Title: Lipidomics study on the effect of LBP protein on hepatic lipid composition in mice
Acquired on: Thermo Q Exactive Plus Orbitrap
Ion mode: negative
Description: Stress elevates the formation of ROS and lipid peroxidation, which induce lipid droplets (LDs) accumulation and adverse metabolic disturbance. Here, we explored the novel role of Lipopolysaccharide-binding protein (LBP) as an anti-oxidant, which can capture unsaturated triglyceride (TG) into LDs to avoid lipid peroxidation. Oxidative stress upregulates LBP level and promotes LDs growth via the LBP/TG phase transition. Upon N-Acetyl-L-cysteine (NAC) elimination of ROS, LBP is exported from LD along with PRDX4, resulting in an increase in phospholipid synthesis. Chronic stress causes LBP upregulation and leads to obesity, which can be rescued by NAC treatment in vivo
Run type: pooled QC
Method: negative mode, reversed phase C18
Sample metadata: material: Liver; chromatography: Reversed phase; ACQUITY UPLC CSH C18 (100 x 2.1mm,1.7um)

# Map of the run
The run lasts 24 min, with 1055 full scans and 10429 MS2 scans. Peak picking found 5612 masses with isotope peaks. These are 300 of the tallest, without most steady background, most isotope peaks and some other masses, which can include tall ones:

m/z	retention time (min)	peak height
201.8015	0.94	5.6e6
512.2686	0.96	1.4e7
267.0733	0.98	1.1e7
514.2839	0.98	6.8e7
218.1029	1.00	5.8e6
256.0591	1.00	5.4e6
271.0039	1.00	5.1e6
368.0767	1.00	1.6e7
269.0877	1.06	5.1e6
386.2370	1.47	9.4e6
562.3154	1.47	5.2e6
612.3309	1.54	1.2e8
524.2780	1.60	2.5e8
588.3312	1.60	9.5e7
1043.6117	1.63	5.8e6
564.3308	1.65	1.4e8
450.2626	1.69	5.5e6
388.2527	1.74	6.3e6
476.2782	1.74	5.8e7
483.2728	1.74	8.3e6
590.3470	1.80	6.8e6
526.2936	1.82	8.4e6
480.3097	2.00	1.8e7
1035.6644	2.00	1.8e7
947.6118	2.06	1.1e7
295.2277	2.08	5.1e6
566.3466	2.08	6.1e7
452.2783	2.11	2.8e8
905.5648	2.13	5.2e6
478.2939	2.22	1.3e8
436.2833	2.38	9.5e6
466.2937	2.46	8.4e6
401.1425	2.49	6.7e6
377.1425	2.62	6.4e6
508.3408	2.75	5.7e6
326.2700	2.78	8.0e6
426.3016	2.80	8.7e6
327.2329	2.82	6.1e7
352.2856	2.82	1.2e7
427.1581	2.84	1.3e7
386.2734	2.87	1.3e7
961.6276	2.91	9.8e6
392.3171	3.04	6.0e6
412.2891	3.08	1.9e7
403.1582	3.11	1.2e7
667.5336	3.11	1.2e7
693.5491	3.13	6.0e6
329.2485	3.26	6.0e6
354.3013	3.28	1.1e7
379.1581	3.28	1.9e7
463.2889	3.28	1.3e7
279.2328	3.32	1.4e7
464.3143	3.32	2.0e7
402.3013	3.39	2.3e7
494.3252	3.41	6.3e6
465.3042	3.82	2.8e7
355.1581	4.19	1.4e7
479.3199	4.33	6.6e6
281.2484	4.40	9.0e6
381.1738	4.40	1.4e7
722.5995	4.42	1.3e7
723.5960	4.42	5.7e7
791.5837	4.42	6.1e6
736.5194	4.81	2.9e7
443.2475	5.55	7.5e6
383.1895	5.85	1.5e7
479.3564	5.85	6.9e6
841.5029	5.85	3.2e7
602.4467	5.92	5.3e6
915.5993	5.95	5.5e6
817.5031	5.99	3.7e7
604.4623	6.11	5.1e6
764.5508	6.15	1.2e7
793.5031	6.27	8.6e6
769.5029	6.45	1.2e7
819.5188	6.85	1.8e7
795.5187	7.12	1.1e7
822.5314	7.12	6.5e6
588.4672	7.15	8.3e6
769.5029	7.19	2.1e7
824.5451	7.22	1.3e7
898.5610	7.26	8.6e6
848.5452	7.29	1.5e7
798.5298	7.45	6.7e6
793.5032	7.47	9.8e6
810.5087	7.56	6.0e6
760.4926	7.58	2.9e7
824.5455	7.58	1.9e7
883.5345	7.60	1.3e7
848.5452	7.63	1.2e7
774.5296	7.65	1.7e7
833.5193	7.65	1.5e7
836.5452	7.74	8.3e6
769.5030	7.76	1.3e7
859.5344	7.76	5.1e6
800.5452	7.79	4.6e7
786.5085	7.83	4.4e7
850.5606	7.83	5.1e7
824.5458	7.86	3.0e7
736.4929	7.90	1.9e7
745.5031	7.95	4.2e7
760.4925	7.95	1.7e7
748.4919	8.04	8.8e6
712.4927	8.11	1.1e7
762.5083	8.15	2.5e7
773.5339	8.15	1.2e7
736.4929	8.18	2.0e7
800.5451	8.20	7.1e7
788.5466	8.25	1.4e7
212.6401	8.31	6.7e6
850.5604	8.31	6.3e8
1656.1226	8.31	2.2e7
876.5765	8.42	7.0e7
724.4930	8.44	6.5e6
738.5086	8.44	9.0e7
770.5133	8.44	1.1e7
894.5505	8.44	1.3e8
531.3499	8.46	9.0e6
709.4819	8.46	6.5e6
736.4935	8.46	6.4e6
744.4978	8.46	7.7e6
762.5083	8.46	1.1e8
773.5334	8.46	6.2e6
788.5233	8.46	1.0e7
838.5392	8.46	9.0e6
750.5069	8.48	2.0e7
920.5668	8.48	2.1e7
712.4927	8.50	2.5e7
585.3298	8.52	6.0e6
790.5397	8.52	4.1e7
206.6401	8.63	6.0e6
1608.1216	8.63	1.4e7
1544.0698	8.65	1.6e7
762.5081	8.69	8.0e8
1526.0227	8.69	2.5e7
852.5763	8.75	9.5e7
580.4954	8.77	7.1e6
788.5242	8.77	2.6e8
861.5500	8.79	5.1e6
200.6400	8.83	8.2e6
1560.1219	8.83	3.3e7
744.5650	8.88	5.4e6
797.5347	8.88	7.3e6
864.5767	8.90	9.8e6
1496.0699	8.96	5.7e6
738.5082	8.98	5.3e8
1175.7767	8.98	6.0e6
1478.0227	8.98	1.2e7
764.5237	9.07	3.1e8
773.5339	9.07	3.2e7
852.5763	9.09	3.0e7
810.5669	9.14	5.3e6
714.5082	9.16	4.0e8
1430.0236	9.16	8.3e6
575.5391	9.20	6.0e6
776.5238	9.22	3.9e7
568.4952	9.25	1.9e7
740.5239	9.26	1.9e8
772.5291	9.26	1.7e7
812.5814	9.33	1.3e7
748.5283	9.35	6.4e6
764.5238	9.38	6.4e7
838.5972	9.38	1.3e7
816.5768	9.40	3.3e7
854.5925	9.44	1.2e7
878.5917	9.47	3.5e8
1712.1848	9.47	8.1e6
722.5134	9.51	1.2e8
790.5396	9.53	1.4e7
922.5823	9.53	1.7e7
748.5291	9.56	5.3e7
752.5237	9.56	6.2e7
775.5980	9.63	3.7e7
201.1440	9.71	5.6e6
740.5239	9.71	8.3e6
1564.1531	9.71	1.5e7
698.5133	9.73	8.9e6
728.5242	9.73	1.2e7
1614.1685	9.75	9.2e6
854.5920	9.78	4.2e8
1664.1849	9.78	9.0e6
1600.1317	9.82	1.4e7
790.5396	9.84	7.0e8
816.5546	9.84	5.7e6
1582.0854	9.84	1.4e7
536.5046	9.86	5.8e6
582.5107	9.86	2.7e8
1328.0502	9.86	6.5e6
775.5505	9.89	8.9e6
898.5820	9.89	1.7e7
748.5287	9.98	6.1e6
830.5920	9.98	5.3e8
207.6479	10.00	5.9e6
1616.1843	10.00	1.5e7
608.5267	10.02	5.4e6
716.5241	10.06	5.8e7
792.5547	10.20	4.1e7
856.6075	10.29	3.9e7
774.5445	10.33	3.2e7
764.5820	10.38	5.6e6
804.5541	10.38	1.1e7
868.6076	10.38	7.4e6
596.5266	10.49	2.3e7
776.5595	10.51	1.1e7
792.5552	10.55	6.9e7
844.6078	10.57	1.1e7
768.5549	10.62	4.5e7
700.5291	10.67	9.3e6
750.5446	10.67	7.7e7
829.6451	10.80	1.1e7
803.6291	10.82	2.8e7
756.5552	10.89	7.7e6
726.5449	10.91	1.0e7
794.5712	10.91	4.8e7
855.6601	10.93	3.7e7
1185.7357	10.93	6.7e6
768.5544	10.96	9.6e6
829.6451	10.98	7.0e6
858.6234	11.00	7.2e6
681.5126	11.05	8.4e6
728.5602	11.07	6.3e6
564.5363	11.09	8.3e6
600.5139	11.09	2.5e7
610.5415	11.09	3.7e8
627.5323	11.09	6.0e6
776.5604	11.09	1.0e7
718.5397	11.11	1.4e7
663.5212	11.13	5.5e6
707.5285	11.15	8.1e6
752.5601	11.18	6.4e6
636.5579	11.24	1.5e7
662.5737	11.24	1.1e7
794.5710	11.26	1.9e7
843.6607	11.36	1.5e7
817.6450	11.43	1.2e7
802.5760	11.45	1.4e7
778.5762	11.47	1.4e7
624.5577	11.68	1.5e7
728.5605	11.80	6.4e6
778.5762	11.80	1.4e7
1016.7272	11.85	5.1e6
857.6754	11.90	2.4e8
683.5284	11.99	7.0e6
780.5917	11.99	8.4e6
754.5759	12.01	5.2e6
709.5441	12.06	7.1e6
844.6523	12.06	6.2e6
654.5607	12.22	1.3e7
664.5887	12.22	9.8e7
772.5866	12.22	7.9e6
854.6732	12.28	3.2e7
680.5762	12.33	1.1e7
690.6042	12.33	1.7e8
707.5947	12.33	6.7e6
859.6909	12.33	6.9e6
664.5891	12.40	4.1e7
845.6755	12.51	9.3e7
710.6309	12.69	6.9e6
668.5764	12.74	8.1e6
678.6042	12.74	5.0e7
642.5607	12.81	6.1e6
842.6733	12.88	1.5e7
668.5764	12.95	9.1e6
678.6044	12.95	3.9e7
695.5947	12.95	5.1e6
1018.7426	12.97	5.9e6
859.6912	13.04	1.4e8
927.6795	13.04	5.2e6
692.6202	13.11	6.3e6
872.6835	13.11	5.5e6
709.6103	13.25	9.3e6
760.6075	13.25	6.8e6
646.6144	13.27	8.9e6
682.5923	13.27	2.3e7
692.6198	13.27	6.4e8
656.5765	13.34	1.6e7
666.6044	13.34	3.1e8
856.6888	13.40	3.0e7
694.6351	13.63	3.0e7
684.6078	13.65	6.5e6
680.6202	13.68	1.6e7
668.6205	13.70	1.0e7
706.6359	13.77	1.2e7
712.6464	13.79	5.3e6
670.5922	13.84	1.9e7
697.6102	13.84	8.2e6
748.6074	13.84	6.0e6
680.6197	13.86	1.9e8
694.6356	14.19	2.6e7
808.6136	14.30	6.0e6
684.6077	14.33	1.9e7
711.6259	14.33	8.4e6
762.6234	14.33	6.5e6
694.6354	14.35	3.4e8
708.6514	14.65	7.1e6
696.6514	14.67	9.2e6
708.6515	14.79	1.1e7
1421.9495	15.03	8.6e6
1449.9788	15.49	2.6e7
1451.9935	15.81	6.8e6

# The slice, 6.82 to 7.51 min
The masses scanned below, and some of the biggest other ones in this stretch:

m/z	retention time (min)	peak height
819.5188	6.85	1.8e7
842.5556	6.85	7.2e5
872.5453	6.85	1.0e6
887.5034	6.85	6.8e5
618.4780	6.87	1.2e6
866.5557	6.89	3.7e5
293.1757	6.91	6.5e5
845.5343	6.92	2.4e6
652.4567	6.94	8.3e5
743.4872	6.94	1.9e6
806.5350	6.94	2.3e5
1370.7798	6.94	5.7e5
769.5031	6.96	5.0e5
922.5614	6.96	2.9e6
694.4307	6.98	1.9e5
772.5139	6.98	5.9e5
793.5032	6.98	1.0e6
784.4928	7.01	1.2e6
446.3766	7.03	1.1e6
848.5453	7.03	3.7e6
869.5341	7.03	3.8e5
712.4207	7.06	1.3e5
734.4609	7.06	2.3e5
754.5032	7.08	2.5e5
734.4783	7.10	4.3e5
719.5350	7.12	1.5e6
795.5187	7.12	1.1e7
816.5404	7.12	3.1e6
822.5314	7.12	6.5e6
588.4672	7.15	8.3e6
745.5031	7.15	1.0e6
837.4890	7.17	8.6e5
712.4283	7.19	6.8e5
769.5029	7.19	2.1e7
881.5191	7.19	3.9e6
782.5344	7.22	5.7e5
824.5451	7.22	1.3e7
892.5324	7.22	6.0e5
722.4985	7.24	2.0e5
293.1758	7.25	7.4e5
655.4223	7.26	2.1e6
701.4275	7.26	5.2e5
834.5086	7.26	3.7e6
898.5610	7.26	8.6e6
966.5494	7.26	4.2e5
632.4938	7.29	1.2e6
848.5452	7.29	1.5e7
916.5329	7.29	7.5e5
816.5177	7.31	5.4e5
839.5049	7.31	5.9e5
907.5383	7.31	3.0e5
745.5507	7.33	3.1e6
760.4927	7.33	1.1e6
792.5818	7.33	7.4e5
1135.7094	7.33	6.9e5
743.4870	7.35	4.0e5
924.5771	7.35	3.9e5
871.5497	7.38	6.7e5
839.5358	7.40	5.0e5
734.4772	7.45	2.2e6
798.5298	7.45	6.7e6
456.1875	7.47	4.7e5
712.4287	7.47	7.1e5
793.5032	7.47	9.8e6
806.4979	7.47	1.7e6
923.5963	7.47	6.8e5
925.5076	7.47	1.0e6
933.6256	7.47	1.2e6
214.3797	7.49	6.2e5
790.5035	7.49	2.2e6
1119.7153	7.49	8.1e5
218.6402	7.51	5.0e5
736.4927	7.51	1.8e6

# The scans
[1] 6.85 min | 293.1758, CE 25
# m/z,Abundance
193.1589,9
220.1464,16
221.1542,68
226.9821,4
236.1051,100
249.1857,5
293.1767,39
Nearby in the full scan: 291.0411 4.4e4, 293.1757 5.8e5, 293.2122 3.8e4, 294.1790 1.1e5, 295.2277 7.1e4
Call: The ion is C17H25O4-.
Assigned peaks:
293.1767: C17H25O4- precursor
249.1857: C16H25O2- loss of CO2
236.1051: C13H16O4-•
221.1542: C14H21O2- loss of C3H4O2
220.1464: C14H20O2-•
193.1589: C13H21O- loss of C4H4O3

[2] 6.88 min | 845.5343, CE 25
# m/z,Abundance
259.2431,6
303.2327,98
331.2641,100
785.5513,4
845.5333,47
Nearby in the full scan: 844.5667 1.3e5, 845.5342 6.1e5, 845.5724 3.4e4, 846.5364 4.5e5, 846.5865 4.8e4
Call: [M-H]- of PG 20:4_22:4, C48H79O10P (rule-based lipid annotation). Double-bond positions are not determined.
Assigned peaks:
845.5333: C48H78O10P- precursor
331.2641: C22H35O2-
303.2327: C20H31O2-
259.2431: C19H31-

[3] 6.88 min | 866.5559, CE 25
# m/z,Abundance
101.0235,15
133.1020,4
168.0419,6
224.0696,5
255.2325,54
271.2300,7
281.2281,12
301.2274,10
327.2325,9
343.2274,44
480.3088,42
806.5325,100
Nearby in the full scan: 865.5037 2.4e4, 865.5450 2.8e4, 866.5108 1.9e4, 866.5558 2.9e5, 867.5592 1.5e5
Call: Lipid PC 38:6;O (C46H80NO9P, [M+HCOO]-); chains and positions are not fixed.
Assigned peaks:
806.5325: C45H77NO9P- loss of C2H4O2
480.3088: C23H47NO7P-
343.2274: C22H31O3-
327.2325: C22H31O2-
281.2281: C21H29-
255.2325: C16H31O2-
224.0696: C7H15NO5P-
101.0235: C4H5O3-

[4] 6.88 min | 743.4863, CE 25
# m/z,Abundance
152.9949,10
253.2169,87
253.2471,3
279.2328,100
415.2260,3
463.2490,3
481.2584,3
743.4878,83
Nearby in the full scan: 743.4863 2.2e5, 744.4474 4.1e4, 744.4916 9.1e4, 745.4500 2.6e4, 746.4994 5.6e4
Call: Fragments are those of a phosphatidylglycerol (or its isomer BMP). Mass fits PG 16:1_18:2, C40H73O10P, as [M-H]-. Double-bond positions are not determined.
Assigned peaks:
743.4878: C40H72O10P- precursor
279.2328: C18H31O2-
253.2169: C16H29O2-
152.9949: C3H6O5P-

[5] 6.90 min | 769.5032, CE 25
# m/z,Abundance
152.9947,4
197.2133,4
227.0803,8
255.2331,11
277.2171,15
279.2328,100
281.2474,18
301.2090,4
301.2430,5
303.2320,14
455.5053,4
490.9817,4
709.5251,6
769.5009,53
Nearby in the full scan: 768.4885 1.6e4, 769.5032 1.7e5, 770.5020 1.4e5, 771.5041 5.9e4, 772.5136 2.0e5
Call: PG 18:2_18:2, C42H75O10P, [M-H]-; phosphatidylglycerol (or its isomer BMP) by its class-specific fragments.
Assigned peaks:
769.5009: C42H74O10P- precursor
303.2320: C20H31O2-
281.2474: C18H33O2-
279.2328: C18H31O2-
277.2171: C18H29O2-
255.2331: C16H31O2-

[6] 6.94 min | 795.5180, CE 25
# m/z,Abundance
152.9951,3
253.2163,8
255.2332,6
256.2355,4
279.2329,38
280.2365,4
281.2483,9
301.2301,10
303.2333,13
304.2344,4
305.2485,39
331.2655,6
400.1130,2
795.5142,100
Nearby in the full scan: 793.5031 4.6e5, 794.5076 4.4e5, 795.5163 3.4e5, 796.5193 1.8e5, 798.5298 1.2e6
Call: Lipid: PG 18:2_20:3 (C44H77O10P, [M-H]-).
Assigned peaks:
795.5142: C44H76O10P- precursor
305.2485: C20H33O2-
303.2333: C20H31O2-
281.2483: C18H33O2-
279.2329: C18H31O2-
255.2332: C16H31O2-
253.2163: C16H29O2-
152.9951: C3H6O5P-

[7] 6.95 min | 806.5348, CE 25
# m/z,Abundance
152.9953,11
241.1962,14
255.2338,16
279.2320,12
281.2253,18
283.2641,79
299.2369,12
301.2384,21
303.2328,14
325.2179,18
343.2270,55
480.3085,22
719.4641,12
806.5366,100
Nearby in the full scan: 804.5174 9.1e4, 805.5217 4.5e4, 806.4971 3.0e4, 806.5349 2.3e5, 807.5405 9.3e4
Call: Appears at about the same time as scan 3, whose fragments include this mass, so it may be a piece broken off in the ion source. Without that clue: The ion is C45H77NO9P-. Likely class: Glycerophospholipids.
Assigned peaks:
806.5366: C45H77NO9P- precursor
719.4641: C41H68O8P- loss of C4H9NO
480.3085: C23H47NO7P-
343.2270: C22H31O3-
325.2179: C22H29O2-
303.2328: C20H31O2-
301.2384: C17H33O4-
299.2369: C21H31O-
283.2641: C18H35O2-
281.2253: C14H34O3P-
279.2320: C18H31O2-
241.1962: C18H25-
152.9953: C3H6O5P-

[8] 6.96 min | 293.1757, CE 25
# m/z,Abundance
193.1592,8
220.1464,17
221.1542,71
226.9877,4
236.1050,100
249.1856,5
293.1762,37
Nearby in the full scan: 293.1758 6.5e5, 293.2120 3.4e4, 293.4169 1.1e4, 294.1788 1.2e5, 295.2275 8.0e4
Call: The ion is C17H25O4-.
Assigned peaks:
293.1762: C17H25O4- precursor
249.1856: C16H25O2- loss of CO2
236.1050: C13H16O4-•
221.1542: C14H21O2- loss of C3H4O2
220.1464: C14H20O2-•
193.1592: C13H21O- loss of C4H4O3

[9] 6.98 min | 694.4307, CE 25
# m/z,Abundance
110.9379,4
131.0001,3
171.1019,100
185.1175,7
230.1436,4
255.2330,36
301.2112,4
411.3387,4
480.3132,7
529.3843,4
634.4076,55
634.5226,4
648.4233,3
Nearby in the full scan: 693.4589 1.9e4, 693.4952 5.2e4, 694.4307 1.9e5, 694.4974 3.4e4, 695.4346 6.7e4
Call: Lipid PC 25:1;O (C33H64NO9P, [M+HCOO]-); chains and positions are not fixed.
Assigned peaks:
634.4076: C32H61NO9P- loss of C2H4O2
255.2330: C16H31O2-
185.1175: C10H17O3-
171.1019: C9H15O3-

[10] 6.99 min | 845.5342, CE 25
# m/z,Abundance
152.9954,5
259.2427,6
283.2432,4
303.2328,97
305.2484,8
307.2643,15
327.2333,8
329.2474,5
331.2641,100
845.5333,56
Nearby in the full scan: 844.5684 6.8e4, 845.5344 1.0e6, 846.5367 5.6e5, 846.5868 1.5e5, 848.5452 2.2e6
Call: PG 20:4_22:4, C48H79O10P, [M-H]-; phosphatidylglycerol (or its isomer BMP) by its class-specific fragments.
Assigned peaks:
845.5333: C48H78O10P- precursor
331.2641: C22H35O2-
329.2474: C22H33O2-
327.2333: C22H31O2-
307.2643: C20H35O2-
305.2484: C20H33O2-
303.2328: C20H31O2-
259.2427: C19H31-
152.9954: C3H6O5P-

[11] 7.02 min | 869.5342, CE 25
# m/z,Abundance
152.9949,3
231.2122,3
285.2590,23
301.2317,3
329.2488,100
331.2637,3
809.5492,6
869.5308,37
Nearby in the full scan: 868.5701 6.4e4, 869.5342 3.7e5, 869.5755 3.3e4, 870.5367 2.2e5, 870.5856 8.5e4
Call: Lipid: PG 22:5_22:5 (C50H79O10P, [M-H]-).
Assigned peaks:
869.5308: C50H78O10P- precursor
329.2488: C22H33O2-
285.2590: C21H33-

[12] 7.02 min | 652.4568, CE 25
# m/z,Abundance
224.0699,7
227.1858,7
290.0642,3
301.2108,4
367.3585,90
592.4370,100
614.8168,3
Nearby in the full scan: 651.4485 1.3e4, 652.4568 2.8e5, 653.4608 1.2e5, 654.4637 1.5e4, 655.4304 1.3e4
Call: lysophosphatidylcholine; LPC 24:0; C32H66NO7P; [M+HCOO]-. Branching and the place of the chain on the backbone are not determined.
Assigned peaks:
367.3585: C24H47O2-
224.0699: C7H15NO5P-

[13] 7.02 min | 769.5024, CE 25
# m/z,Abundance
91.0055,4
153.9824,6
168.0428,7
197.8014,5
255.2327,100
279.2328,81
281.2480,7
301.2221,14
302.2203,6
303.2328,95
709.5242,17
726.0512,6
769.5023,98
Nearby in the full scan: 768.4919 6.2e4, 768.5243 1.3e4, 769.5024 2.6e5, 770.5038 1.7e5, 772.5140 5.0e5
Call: C42H74O10P-; most likely C42H75O10P as [M-H]-. No structure assigned. Likely class: Glycerophospholipids.
Assigned peaks:
769.5023: C42H74O10P- precursor
303.2328: C20H31O2-
281.2480: C18H33O2-
279.2328: C18H31O2-
255.2327: C16H31O2-

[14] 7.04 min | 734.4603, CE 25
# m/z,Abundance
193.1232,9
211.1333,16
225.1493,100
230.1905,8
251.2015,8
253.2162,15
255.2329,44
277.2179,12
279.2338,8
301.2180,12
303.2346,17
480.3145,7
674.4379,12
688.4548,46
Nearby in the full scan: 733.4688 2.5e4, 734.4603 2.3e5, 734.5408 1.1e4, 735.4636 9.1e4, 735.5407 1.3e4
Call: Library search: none. No formula scored well. Mass differences fit CH2O2 to 688.4548, C2H4O2 to 674.4379.

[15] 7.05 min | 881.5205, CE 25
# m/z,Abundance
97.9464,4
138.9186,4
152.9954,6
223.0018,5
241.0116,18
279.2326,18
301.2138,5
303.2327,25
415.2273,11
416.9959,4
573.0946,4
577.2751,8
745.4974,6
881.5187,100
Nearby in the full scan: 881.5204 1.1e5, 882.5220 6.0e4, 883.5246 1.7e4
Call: Level 3: PI 18:2_20:4 | C47H79O13P | [M-H]-. Chain lengths come from the fragments; sn-positions and double-bond positions are open.
Assigned peaks:
881.5187: C47H78O13P- precursor
415.2273: C28H31O3-
303.2327: C20H31O2-
279.2326: C18H31O2-
241.0116: C6H10O8P-
223.0018: C6H8O7P-
152.9954: C3H6O5P-

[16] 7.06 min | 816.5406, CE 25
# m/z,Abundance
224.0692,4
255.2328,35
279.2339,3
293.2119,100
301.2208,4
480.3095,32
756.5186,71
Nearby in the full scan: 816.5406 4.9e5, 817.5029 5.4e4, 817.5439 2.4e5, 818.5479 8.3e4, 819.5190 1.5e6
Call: C43H79NO11P-; most likely C42H78NO9P as [M+HCOO]-. No structure assigned. Likely class: Glycerophospholipids.
Assigned peaks:
756.5186: C41H75NO9P- loss of C2H4O2
480.3095: C23H47NO7P-
293.2119: C18H29O3-
255.2328: C16H31O2-

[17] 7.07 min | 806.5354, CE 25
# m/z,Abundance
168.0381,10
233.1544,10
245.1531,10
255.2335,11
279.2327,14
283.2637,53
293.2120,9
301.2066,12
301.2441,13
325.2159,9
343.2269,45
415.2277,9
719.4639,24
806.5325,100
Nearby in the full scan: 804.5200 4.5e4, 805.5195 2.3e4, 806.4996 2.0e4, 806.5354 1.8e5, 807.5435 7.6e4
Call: Elutes with scan 3, which has this ion among its fragments, so it may be a piece formed before the scan. From this scan alone: Lipid PE 40:6;O (C45H78NO9P, [M-H]-); chains and positions are not fixed.
Assigned peaks:
806.5325: C45H77NO9P- precursor
719.4639: C41H68O8P- loss of C4H9NO
415.2277: C28H31O3-
343.2269: C22H31O3-
293.2120: C18H29O3-
283.2637: C18H35O2-
279.2327: C18H31O2-
255.2335: C16H31O2-
233.1544: C15H21O2-

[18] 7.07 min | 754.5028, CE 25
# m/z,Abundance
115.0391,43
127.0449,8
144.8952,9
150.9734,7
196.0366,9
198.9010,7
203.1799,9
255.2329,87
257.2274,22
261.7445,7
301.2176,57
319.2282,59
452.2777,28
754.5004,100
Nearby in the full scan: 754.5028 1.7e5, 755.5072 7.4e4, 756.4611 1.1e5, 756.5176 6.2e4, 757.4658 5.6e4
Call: The ion is C41H73NO9P-.
Assigned peaks:
754.5004: C41H73NO9P- precursor
452.2777: C21H43NO7P-
319.2282: C20H31O3-
301.2176: C20H29O2-
257.2274: C19H29-
255.2329: C16H31O2-
203.1799: C15H23-
196.0366: C9H8O5-•
115.0391: C5H7O3-

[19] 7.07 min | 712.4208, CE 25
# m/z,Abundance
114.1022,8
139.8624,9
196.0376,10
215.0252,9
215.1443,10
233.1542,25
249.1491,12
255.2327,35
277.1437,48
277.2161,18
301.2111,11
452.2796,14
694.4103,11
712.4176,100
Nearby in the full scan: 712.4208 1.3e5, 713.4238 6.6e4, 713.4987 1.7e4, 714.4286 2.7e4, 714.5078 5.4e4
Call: Ion C37H55FN7O6-; neutral C37H56FN7O6, RDBE 13; structure open.
Assigned peaks:
712.4176: C37H55FN7O6- precursor
694.4103: C37H53FN7O5- loss of H2O
255.2327: C16H31O2-
249.1491: C15H21O3-
233.1542: C15H21O2-

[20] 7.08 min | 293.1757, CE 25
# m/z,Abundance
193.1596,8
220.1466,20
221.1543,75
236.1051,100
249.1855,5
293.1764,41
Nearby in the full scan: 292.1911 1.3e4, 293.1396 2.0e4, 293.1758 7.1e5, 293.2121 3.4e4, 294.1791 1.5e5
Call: The ion is C17H25O4-.
Assigned peaks:
293.1764: C17H25O4- precursor
249.1855: C16H25O2- loss of CO2
236.1051: C13H16O4-•
221.1543: C14H21O2- loss of C3H4O2
220.1466: C14H20O2-•
193.1596: C13H21O- loss of C4H4O3

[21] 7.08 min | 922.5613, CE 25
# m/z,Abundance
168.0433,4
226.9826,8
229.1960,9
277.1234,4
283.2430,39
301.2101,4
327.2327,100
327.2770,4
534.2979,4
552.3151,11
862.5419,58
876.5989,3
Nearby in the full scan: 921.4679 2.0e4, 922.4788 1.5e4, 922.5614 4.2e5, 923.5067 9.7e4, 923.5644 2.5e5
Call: Lipid: PC 22:6_22:6 (C52H80NO8P, [M+HCOO]-).
Assigned peaks:
327.2327: C22H31O2-
283.2430: C21H31-
229.1960: C17H25-

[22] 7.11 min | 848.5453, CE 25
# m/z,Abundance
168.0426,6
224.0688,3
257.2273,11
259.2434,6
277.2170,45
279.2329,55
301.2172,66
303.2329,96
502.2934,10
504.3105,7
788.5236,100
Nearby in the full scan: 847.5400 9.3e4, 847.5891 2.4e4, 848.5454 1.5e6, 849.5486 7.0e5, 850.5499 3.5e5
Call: [M+HCOO]- of PC 38:7, C46H78NO8P (rule-based lipid annotation). Only the total of carbons and double bonds is known.
Assigned peaks:
788.5236: C45H75NO8P- loss of C2H4O2
504.3105: C25H47NO7P-
502.2934: C25H45NO7P-
303.2329: C20H31O2-
301.2172: C20H29O2-
279.2329: C18H31O2-
277.2170: C18H29O2-
259.2434: C19H31-
257.2273: C19H29-
168.0426: C4H11NO4P-

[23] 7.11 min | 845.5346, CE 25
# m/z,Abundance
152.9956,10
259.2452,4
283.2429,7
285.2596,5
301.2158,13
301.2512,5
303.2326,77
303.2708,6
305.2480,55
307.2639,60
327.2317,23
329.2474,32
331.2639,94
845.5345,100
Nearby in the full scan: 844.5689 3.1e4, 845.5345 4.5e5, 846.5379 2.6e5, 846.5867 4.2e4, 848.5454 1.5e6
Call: Lipid: PG 42:8 (C48H79O10P, [M-H]-).
Assigned peaks:
845.5345: C48H78O10P- precursor
331.2639: C22H35O2-
329.2474: C22H33O2-
327.2317: C22H31O2-
307.2639: C20H35O2-
305.2480: C20H33O2-
303.2326: C20H31O2-
283.2429: C21H31-
152.9956: C3H6O5P-

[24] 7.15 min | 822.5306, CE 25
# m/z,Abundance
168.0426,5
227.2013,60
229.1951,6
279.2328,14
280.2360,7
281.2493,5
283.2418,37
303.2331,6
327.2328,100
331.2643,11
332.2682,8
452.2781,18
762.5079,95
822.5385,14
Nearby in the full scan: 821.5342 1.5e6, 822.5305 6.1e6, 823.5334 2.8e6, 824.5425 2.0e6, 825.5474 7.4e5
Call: Fragments are those of a phosphatidylcholine. Mass fits PC 14:0_22:6, C44H76NO8P, as [M+HCOO]-. Chain lengths come from the fragments; sn-positions and double-bond positions are open.
Assigned peaks:
762.5079: C43H73NO8P- loss of C2H4O2
452.2781: C21H43NO7P-
331.2643: C22H35O2-
327.2328: C22H31O2-
303.2331: C20H31O2-
281.2493: C18H33O2-
279.2328: C18H31O2-
229.1951: C17H25-
227.2013: C14H27O2-
168.0426: C4H11NO4P-

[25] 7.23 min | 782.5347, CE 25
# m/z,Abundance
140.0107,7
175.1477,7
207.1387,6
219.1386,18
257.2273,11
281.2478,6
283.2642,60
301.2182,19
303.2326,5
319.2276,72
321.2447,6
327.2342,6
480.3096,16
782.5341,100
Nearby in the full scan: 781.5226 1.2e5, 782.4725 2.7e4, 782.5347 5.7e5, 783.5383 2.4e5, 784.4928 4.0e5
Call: The ion is C43H77NO9P-. Likely class: Glycerophospholipids.
Assigned peaks:
782.5341: C43H77NO9P- precursor
480.3096: C23H47NO7P-
319.2276: C20H31O3-
303.2326: C20H31O2-
283.2642: C18H35O2-
281.2478: C18H33O2-
257.2273: C19H29-
219.1386: C14H19O2-
207.1387: C13H19O2-
140.0107: C2H7NO4P-

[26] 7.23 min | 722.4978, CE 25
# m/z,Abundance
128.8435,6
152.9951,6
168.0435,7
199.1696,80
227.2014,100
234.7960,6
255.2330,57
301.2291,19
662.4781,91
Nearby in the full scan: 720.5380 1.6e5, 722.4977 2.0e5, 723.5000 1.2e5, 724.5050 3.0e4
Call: Lipid: PC 28:0 (C36H72NO8P, [M+HCOO]-). Only the total of carbons and double bonds is known.
Assigned peaks:
662.4781: C35H69NO8P- loss of C2H4O2
255.2330: C16H31O2-
227.2014: C14H27O2-
199.1696: C12H23O2-
168.0435: C4H11NO4P-
152.9951: C3H6O5P-

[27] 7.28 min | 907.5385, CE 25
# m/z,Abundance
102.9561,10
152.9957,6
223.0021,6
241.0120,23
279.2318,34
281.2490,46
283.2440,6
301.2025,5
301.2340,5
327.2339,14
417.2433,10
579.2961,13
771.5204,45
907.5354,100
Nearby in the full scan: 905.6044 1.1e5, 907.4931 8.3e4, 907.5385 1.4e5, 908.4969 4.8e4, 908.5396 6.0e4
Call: The ion is C49H80O13P-. Likely class: Glycerophospholipids.
Assigned peaks:
907.5354: C49H80O13P- precursor
417.2433: C28H33O3-
301.2025: C16H29O5-
281.2490: C18H33O2-
279.2318: C18H31O2-
241.0120: C6H10O8P-
223.0021: C6H8O7P-
152.9957: C3H6O5P-

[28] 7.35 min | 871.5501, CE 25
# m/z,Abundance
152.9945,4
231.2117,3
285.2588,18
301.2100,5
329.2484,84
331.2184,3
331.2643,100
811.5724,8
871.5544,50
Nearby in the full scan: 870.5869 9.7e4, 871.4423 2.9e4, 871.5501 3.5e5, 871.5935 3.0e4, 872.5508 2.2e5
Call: phosphatidylglycerol (or its isomer BMP); PG 22:4_22:5; C50H81O10P; [M-H]-.
Assigned peaks:
871.5544: C50H80O10P- precursor
331.2643: C22H35O2-
329.2484: C22H33O2-
285.2588: C21H33-

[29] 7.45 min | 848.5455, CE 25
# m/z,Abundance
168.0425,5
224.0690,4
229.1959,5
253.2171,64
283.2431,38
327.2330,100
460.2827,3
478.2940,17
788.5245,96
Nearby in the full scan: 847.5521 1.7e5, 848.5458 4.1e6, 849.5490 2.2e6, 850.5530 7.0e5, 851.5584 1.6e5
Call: Fragments are those of a phosphatidylcholine. Mass fits PC 16:1_22:6, C46H78NO8P, as [M+HCOO]-. Double-bond positions are not determined.
Assigned peaks:
788.5245: C45H75NO8P- loss of C2H4O2
478.2940: C23H45NO7P-
327.2330: C22H31O2-
283.2431: C21H31-
253.2171: C16H29O2-
229.1959: C17H25-
168.0425: C4H11NO4P-

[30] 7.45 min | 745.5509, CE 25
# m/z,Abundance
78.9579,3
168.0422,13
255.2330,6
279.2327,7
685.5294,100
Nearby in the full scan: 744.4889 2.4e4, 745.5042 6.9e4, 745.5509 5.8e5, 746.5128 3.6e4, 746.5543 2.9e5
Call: Level 3: SM 34:2;O2 | C39H77N2O6P | [M+HCOO]-.
Assigned peaks:
685.5294: C38H74N2O6P- loss of C2H4O2
279.2327: C18H31O2-
255.2330: C16H31O2-
168.0422: C4H11NO4P-

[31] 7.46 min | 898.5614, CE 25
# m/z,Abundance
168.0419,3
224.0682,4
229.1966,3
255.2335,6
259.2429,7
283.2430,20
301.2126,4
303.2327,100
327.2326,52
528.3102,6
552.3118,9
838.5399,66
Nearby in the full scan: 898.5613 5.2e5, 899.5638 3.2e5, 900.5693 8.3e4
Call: PC 20:4_22:6, C50H80NO8P, [M+HCOO]-; phosphatidylcholine by its class-specific fragments.
Assigned peaks:
838.5399: C49H77NO8P- loss of C2H4O2
327.2326: C22H31O2-
303.2327: C20H31O2-
283.2430: C21H31-
259.2429: C19H31-
255.2335: C16H31O2-

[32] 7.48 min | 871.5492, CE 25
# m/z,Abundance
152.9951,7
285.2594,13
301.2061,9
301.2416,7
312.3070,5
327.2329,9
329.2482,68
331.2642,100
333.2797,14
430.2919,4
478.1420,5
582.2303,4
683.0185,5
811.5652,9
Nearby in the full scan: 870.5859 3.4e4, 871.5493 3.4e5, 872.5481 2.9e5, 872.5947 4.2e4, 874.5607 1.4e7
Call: [M-H]- of PG 22:4_22:5, C50H81O10P (rule-based lipid annotation). Chain lengths come from the fragments; sn-positions and double-bond positions are open.
Assigned peaks:
333.2797: C22H37O2-
331.2642: C22H35O2-
329.2482: C22H33O2-
327.2329: C22H31O2-
285.2594: C21H33-
152.9951: C3H6O5P-

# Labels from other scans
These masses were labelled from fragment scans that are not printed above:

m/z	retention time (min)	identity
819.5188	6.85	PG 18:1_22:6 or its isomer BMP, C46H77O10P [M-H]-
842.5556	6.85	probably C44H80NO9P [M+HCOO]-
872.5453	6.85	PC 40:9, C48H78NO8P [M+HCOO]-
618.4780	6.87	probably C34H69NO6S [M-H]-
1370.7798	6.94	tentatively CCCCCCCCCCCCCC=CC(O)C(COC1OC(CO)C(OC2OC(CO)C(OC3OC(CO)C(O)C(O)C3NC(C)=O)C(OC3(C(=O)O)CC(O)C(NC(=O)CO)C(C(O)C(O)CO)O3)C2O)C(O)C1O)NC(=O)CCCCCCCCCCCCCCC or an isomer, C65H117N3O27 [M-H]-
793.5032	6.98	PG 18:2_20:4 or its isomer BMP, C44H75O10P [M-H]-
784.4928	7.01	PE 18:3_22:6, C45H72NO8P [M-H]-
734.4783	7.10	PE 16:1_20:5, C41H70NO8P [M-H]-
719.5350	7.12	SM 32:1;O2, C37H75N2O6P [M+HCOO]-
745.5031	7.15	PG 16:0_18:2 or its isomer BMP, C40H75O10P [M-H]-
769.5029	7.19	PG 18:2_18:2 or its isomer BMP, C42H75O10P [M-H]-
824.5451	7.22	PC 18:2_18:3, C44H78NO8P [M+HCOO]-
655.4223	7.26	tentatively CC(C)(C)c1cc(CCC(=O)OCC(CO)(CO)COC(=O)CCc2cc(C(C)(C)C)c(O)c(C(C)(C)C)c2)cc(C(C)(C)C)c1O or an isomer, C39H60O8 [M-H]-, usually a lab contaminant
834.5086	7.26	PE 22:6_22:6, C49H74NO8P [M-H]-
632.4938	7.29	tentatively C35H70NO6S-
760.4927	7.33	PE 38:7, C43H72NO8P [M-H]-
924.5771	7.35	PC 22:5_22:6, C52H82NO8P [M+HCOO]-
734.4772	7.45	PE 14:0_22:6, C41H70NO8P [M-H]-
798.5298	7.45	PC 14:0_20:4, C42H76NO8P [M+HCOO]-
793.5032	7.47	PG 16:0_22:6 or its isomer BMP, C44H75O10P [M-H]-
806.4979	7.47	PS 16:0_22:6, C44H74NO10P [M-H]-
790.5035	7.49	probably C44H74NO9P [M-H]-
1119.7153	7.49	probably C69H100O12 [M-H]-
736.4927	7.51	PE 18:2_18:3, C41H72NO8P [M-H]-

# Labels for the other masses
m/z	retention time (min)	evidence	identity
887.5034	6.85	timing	probably [M-H+HCOONa]- of the molecule that gives 819.5188 (PG 18:1_22:6 or its isomer BMP)
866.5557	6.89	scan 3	PC 38:6;O, C46H80NO9P [M+HCOO]-
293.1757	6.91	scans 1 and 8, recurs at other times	C17H25O4- (perhaps background, or a peak's tail)
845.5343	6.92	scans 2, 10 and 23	PG 20:4_22:4 or its isomer BMP, C48H79O10P [M-H]-
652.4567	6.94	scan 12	LPC 24:0, C32H66NO7P [M+HCOO]-
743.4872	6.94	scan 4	PG 16:1_18:2 or its isomer BMP, C40H73O10P [M-H]-
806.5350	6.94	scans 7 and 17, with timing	PE 40:6;O, C45H78NO9P [M-H]-, though it may just be an in-source fragment of the molecule that gives 866.5557 (PC 38:6;O)
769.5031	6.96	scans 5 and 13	PG 18:2_18:2 or its isomer BMP, C42H75O10P [M-H]-
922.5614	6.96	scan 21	PC 22:6_22:6, C52H80NO8P [M+HCOO]-
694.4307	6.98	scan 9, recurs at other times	PC 25:1;O, C33H64NO9P [M+HCOO]- (perhaps background, or a peak's tail)
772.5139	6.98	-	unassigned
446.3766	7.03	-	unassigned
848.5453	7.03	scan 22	PC 38:7, C46H78NO8P [M+HCOO]-
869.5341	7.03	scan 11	PG 22:5_22:5 or its isomer BMP, C50H79O10P [M-H]-
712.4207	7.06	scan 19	C37H55FN7O6-
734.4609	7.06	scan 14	unassigned
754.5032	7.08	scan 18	C41H73NO9P-
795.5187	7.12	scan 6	PG 18:2_20:3 or its isomer BMP, C44H77O10P [M-H]-
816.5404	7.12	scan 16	probably C42H78NO9P [M+HCOO]-
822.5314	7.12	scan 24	PC 14:0_22:6, C44H76NO8P [M+HCOO]-
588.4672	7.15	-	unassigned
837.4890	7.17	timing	probably [M-H+HCOONa]- of the molecule that gives 769.5029 (PG 18:2_18:2 or its isomer BMP)
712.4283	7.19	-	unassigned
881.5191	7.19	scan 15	PI 18:2_20:4, C47H79O13P [M-H]-
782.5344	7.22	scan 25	C43H77NO9P-
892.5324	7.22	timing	probably [M+HCOO+HCOONa]- of the molecule that gives 824.5451 (PC 18:2_18:3)
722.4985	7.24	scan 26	PC 28:0, C36H72NO8P [M+HCOO]-
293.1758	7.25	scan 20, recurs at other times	C17H25O4- (perhaps background, or a peak's tail)
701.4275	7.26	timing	probably [M+HCOO]- of the molecule that gives 655.4223 (C39H60O8), usually a lab contaminant
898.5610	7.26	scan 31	PC 20:4_22:6, C50H80NO8P [M+HCOO]-
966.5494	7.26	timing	probably [M+HCOO+HCOONa]- of the molecule that gives 898.5610 (PC 20:4_22:6)
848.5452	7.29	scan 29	PC 16:1_22:6, C46H78NO8P [M+HCOO]-
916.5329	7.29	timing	probably [M+HCOO+HCOONa]- of the molecule that gives 848.5452 (PC 16:1_22:6)
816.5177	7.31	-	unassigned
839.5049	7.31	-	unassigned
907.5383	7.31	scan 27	C49H80O13P-
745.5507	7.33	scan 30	SM 34:2;O2, C39H77N2O6P [M+HCOO]-
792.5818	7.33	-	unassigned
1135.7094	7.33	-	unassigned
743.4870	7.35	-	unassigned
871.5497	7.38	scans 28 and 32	PG 22:4_22:5 or its isomer BMP, C50H81O10P [M-H]-
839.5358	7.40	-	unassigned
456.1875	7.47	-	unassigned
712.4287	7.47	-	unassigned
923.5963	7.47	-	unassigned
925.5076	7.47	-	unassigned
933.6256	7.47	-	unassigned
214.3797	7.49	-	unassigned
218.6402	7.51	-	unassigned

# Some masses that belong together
- At 6.85 min, 2 masses probably come from one molecule, PG 18:1_22:6 or its isomer BMP (C46H77O10P): 819.5188 [M-H]- and 887.5034 [M-H+HCOONa]-.
- At 7.19 min, 2 masses probably come from one molecule, PG 18:2_18:2 or its isomer BMP (C42H75O10P): 769.5029 [M-H]- and 837.4890 [M-H+HCOONa]-.
- At 7.22 min, 2 masses probably come from one molecule, PC 18:2_18:3 (C44H78NO8P): 824.5451 [M+HCOO]- and 892.5324 [M+HCOO+HCOONa]-.
- At 7.26 min, 2 masses probably come from one molecule, PC 20:4_22:6 (C50H80NO8P): 898.5610 [M+HCOO]- and 966.5494 [M+HCOO+HCOONa]-.
- At 7.26 min, 2 masses probably come from one molecule, tentatively CC(C)(C)c1cc(CCC(=O)OCC(CO)(CO)COC(=O)CCc2cc(C(C)(C)C)c(O)c(C(C)(C)C)c2)cc(C(C)(C)C)c1O or an isomer (C39H60O8), usually a lab contaminant: 655.4223 [M-H]- and 701.4275 [M+HCOO]-.
- At 7.29 min, 2 masses probably come from one molecule, PC 16:1_22:6 (C46H78NO8P): 848.5452 [M+HCOO]- and 916.5329 [M+HCOO+HCOONa]-.